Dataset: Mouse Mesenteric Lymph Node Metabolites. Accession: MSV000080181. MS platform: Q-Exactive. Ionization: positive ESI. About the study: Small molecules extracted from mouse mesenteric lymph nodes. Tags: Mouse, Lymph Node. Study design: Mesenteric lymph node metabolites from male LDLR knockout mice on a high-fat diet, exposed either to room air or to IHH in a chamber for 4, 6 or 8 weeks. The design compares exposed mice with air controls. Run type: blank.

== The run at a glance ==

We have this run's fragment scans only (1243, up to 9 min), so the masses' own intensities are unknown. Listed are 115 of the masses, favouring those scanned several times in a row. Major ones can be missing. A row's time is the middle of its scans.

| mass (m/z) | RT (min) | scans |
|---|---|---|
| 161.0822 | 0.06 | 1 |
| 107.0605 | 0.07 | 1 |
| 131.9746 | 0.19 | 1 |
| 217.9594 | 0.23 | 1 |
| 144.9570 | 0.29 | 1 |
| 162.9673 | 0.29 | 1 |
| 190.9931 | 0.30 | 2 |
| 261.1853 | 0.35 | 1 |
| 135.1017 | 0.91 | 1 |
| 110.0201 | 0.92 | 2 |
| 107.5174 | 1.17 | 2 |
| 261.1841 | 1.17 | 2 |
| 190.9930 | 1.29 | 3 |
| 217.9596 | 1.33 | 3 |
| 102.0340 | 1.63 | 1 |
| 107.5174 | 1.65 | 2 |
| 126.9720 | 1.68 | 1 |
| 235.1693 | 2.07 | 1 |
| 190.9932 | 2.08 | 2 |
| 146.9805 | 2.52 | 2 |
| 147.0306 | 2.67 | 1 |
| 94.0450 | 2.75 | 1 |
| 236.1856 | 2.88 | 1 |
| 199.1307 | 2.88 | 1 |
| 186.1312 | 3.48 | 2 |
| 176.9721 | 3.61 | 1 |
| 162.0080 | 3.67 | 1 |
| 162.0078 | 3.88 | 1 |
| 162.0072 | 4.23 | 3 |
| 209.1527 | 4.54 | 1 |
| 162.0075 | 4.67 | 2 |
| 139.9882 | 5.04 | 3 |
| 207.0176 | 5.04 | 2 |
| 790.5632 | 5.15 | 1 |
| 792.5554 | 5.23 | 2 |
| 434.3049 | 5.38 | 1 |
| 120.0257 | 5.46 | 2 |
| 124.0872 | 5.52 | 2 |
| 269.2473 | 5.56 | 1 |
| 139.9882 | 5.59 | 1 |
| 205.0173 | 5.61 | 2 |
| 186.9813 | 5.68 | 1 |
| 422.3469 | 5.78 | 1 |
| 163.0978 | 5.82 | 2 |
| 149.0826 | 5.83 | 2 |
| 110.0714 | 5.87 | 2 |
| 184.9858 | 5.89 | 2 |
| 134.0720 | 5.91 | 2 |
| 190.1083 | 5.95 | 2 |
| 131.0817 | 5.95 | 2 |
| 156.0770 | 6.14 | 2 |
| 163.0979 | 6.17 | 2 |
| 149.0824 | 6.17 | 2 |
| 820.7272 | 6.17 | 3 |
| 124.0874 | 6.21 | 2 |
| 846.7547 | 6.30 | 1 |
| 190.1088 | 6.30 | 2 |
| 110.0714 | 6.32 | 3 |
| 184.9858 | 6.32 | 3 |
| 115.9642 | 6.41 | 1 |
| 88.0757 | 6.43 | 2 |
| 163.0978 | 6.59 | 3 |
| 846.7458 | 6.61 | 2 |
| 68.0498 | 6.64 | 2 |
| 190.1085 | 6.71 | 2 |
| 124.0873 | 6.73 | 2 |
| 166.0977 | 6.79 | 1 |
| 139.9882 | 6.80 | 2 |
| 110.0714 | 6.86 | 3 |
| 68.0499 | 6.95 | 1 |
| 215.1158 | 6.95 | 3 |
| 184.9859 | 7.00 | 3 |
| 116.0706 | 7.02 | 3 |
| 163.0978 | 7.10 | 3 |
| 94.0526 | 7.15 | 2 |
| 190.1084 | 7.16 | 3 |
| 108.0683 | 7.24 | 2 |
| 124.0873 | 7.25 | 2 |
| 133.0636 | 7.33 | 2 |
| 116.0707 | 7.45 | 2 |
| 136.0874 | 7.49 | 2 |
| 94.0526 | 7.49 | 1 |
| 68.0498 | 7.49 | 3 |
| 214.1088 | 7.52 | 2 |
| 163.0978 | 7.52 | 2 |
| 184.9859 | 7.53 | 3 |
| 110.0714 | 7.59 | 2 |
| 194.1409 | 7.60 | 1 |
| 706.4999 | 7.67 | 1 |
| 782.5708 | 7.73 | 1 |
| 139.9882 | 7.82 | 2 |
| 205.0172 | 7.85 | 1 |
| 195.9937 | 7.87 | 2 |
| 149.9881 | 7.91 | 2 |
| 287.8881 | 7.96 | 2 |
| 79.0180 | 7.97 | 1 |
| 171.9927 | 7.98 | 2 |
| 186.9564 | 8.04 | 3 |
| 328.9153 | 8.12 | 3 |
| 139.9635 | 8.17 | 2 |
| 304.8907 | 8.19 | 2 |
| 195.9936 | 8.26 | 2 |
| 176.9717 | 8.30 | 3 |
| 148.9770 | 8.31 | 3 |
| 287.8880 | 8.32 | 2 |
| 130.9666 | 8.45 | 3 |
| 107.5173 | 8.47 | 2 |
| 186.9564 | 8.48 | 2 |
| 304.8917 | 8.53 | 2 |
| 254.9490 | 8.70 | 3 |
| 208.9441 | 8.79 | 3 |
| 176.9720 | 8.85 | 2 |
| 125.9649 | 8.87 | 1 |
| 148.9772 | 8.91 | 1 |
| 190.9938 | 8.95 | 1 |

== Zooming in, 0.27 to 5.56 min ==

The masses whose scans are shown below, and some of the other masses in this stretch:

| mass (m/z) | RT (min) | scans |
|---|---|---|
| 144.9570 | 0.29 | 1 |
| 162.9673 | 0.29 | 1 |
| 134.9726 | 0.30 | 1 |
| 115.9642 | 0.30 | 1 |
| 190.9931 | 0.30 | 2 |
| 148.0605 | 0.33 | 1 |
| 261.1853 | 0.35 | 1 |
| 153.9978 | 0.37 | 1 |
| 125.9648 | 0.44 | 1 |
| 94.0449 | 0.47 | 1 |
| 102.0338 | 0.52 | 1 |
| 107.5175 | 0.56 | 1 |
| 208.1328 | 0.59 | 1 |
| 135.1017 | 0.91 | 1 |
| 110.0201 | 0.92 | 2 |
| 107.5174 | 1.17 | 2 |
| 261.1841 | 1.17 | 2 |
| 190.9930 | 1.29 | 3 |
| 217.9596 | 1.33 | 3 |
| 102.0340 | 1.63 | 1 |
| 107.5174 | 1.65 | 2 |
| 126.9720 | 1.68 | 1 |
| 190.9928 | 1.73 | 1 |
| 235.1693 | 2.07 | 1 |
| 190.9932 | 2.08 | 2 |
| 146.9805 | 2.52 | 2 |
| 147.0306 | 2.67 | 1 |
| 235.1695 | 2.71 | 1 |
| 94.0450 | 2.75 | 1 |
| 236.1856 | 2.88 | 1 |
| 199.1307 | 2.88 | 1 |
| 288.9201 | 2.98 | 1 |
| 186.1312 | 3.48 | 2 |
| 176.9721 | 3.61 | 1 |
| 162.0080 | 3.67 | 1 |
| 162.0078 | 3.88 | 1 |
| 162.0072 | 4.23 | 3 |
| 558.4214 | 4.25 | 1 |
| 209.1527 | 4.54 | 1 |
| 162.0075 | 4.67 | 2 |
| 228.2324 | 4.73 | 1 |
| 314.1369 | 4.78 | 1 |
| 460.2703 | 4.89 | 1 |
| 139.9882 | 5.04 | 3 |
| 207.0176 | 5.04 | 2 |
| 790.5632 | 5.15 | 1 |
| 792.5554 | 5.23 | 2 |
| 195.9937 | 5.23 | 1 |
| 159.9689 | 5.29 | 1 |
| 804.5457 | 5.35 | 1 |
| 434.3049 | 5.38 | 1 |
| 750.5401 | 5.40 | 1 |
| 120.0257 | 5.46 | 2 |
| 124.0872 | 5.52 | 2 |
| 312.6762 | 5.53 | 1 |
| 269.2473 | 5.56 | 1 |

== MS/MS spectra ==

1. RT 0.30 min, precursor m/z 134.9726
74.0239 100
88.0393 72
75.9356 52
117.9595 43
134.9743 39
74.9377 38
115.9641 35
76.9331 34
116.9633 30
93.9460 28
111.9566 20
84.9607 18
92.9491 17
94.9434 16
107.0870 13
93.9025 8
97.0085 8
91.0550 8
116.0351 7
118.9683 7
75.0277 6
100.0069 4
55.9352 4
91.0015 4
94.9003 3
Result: Likely inorganic or metal-containing ion.

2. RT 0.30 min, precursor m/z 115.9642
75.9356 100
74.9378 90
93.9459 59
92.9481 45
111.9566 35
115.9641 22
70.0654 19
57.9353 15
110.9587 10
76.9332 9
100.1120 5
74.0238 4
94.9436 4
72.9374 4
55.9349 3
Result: Likely inorganic or metal-containing ion.

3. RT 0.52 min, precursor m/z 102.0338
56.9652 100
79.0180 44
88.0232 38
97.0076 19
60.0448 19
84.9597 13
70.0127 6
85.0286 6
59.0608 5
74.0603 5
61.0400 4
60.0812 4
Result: Unknown.

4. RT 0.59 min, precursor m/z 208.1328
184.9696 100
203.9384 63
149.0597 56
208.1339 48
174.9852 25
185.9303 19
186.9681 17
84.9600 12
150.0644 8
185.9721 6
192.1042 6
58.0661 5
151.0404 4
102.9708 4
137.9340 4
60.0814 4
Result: Best ion formula, uncertain: C12H18NO2+. Some main peaks are unassigned, so the spectrum may be mixed.

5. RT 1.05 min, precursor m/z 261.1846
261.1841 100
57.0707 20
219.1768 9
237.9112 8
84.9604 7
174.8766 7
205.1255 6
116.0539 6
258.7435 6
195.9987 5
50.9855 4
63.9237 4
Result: Best ion formula, uncertain: C17H25O2+.

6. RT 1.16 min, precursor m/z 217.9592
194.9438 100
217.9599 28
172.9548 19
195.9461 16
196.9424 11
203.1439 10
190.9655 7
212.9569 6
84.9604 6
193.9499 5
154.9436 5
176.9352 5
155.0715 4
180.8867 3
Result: Likely inorganic or metal-containing ion.

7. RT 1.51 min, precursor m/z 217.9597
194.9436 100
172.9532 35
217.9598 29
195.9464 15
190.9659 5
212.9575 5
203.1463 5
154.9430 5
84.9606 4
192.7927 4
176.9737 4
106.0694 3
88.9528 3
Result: Likely inorganic or metal-containing ion.

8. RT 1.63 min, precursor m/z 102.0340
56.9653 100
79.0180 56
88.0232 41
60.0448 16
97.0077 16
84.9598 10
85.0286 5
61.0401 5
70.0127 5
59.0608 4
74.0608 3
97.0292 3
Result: No confident match or formula.

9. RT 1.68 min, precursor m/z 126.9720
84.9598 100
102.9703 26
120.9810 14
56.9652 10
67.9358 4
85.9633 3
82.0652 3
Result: Likely inorganic or metal-containing ion.

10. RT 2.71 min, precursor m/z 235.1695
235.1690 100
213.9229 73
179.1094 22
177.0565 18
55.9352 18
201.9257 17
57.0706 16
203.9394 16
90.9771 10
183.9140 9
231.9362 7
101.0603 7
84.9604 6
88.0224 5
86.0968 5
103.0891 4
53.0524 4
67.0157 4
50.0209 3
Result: Best ion formula, uncertain: C15H23O2+. This spectrum alone may not be enough to confirm it. Some main peaks are unassigned, so the spectrum may be mixed.

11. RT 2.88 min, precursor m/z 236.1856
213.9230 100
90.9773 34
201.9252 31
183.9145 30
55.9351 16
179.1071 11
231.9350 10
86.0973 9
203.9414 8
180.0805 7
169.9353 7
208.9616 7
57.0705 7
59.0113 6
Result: Best ion formula, uncertain: C11H26NO4+. This spectrum alone may not be enough to confirm it. Some main peaks are unassigned, so the spectrum may be mixed.

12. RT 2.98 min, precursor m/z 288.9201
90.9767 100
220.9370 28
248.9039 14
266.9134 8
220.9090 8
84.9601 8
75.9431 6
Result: Likely inorganic or metal-containing ion.

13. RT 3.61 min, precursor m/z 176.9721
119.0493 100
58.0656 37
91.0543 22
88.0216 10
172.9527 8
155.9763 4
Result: No annotation.

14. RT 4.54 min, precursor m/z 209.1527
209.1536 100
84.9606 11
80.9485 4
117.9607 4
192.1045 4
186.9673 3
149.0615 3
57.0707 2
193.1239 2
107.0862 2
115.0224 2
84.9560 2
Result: Ion formula C13H21O2+; adduct and structure open. A better scan would help confirm this.

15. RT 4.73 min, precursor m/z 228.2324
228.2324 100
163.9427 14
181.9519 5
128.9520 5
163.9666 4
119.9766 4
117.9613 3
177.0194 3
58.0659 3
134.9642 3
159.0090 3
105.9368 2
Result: Likely inorganic or metal-containing ion.

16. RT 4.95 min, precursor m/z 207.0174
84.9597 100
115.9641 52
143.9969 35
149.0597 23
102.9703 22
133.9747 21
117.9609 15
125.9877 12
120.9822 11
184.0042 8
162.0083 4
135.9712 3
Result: Likely inorganic or metal-containing ion.

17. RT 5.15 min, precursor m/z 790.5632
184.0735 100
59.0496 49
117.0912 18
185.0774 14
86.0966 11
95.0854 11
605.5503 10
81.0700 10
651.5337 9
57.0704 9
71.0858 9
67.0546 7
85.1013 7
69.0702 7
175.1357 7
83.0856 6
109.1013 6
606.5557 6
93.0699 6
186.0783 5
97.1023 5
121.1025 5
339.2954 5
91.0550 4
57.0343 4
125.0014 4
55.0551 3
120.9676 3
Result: Small ions: 109.1013 C8H13+, 97.1023 C7H13+, 95.0854 C7H11+, 93.0699 C7H9+, 86.0966 C5H12N+, 85.1013 C6H13+, 83.0856 C6H11+, 81.0700 C6H9+, 71.0858 C5H11+, 69.0702 C5H9+, 67.0546 C5H7+, 59.0496 C3H7O+, 57.0704 C4H9+.

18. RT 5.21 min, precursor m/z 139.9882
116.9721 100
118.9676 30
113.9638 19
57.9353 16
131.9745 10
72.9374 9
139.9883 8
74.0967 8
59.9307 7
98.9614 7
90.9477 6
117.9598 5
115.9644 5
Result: Likely inorganic or metal-containing ion.

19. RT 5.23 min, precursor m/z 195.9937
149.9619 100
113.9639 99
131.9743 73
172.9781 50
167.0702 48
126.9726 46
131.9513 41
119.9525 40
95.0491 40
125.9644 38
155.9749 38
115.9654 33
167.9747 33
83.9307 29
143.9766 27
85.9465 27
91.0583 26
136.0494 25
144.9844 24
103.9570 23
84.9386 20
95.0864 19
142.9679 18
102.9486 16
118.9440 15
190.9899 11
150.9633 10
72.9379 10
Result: Likely inorganic or metal-containing ion.

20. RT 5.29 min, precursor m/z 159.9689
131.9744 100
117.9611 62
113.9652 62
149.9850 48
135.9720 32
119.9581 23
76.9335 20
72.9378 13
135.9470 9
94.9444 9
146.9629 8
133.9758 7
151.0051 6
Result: Likely inorganic or metal-containing ion.

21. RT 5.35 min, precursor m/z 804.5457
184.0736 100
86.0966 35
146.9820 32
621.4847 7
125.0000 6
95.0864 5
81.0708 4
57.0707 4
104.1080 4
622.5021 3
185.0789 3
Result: Best ion formula, uncertain: C44H80NNaO8P+. Class: Glycerophospholipids.
Peak formulas, by exact mass: 146.9820 = C2H5NaO4P+; 95.0864 = C7H11+; 86.0966 = C5H12N+; 81.0708 = C6H9+; 57.0707 = C4H9+

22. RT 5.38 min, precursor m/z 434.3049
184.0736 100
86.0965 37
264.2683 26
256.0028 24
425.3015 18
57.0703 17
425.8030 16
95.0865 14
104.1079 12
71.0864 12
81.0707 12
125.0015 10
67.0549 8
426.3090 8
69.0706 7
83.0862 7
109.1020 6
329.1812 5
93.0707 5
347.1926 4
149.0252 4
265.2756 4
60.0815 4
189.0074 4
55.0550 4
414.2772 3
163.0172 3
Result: Small ions: 109.1020 C8H13+, 104.1079 C5H14NO+, 95.0865 C7H11+, 86.0965 C5H12N+, 83.0862 C6H11+, 81.0707 C6H9+, 71.0864 C5H11+, 69.0706 C5H9+, 67.0549 C5H7+, 57.0703 C4H9+. Tentative formulas, best first: C22H45NO5P+ 0.25.

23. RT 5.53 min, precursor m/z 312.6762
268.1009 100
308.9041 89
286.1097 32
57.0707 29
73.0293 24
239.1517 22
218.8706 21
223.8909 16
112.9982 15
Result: Small ions: 73.0293 C3H5O2+, 57.0707 C4H9+.

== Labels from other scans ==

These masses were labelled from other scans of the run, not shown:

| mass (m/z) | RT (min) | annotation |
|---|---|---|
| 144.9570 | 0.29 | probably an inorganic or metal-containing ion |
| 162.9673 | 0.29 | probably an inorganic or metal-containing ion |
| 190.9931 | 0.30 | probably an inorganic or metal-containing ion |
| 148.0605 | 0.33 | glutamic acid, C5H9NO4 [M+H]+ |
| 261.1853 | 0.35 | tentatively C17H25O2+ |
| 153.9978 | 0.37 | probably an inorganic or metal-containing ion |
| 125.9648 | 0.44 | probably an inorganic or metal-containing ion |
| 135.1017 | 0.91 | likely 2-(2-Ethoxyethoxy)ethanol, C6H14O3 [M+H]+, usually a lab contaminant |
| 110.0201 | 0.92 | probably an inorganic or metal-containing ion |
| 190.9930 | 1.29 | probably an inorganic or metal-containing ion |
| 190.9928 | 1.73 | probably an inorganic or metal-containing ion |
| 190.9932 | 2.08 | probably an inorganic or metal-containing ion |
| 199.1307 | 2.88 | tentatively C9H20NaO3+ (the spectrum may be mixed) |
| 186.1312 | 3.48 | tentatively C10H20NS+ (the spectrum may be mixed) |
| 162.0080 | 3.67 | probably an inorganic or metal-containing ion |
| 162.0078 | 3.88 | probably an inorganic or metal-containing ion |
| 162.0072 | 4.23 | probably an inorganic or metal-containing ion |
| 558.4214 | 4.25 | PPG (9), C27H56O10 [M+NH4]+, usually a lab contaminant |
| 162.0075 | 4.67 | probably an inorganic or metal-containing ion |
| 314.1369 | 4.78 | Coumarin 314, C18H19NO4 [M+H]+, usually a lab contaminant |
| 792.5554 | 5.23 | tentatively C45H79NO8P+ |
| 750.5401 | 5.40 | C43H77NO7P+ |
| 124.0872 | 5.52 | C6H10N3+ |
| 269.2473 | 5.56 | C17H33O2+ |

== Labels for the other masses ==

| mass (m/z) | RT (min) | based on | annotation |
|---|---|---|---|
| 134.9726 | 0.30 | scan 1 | probably an inorganic or metal-containing ion |
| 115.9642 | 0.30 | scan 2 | probably an inorganic or metal-containing ion |
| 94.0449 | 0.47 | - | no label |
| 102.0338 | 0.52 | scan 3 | no label |
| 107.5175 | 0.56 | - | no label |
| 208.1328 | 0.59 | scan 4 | tentatively C12H18NO2+ (the spectrum may be mixed) |
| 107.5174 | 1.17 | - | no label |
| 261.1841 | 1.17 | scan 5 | tentatively C17H25O2+ |
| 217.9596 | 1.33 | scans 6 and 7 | probably an inorganic or metal-containing ion |
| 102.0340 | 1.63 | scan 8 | no label |
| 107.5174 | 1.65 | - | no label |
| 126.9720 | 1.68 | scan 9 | probably an inorganic or metal-containing ion |
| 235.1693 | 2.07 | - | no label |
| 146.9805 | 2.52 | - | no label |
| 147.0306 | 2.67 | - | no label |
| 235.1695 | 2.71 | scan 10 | tentatively C15H23O2+ (the spectrum may be mixed) |
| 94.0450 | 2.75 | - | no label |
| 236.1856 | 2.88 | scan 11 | tentatively C11H26NO4+ (the spectrum may be mixed) |
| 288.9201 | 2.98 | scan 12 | probably an inorganic or metal-containing ion |
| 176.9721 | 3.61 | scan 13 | no label |
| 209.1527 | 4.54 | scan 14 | probably C13H21O2+ |
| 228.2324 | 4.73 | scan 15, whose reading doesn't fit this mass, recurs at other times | no label (perhaps background, or a peak's tail) |
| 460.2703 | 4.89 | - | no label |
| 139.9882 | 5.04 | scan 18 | probably an inorganic or metal-containing ion |
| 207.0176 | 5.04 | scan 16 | probably an inorganic or metal-containing ion |
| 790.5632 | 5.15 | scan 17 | no label |
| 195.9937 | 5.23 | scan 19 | probably an inorganic or metal-containing ion |
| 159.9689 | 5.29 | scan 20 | probably an inorganic or metal-containing ion |
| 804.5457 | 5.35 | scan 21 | tentatively C44H80NNaO8P+ |
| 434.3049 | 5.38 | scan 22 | no label |
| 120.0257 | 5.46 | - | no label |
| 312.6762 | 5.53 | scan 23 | no label |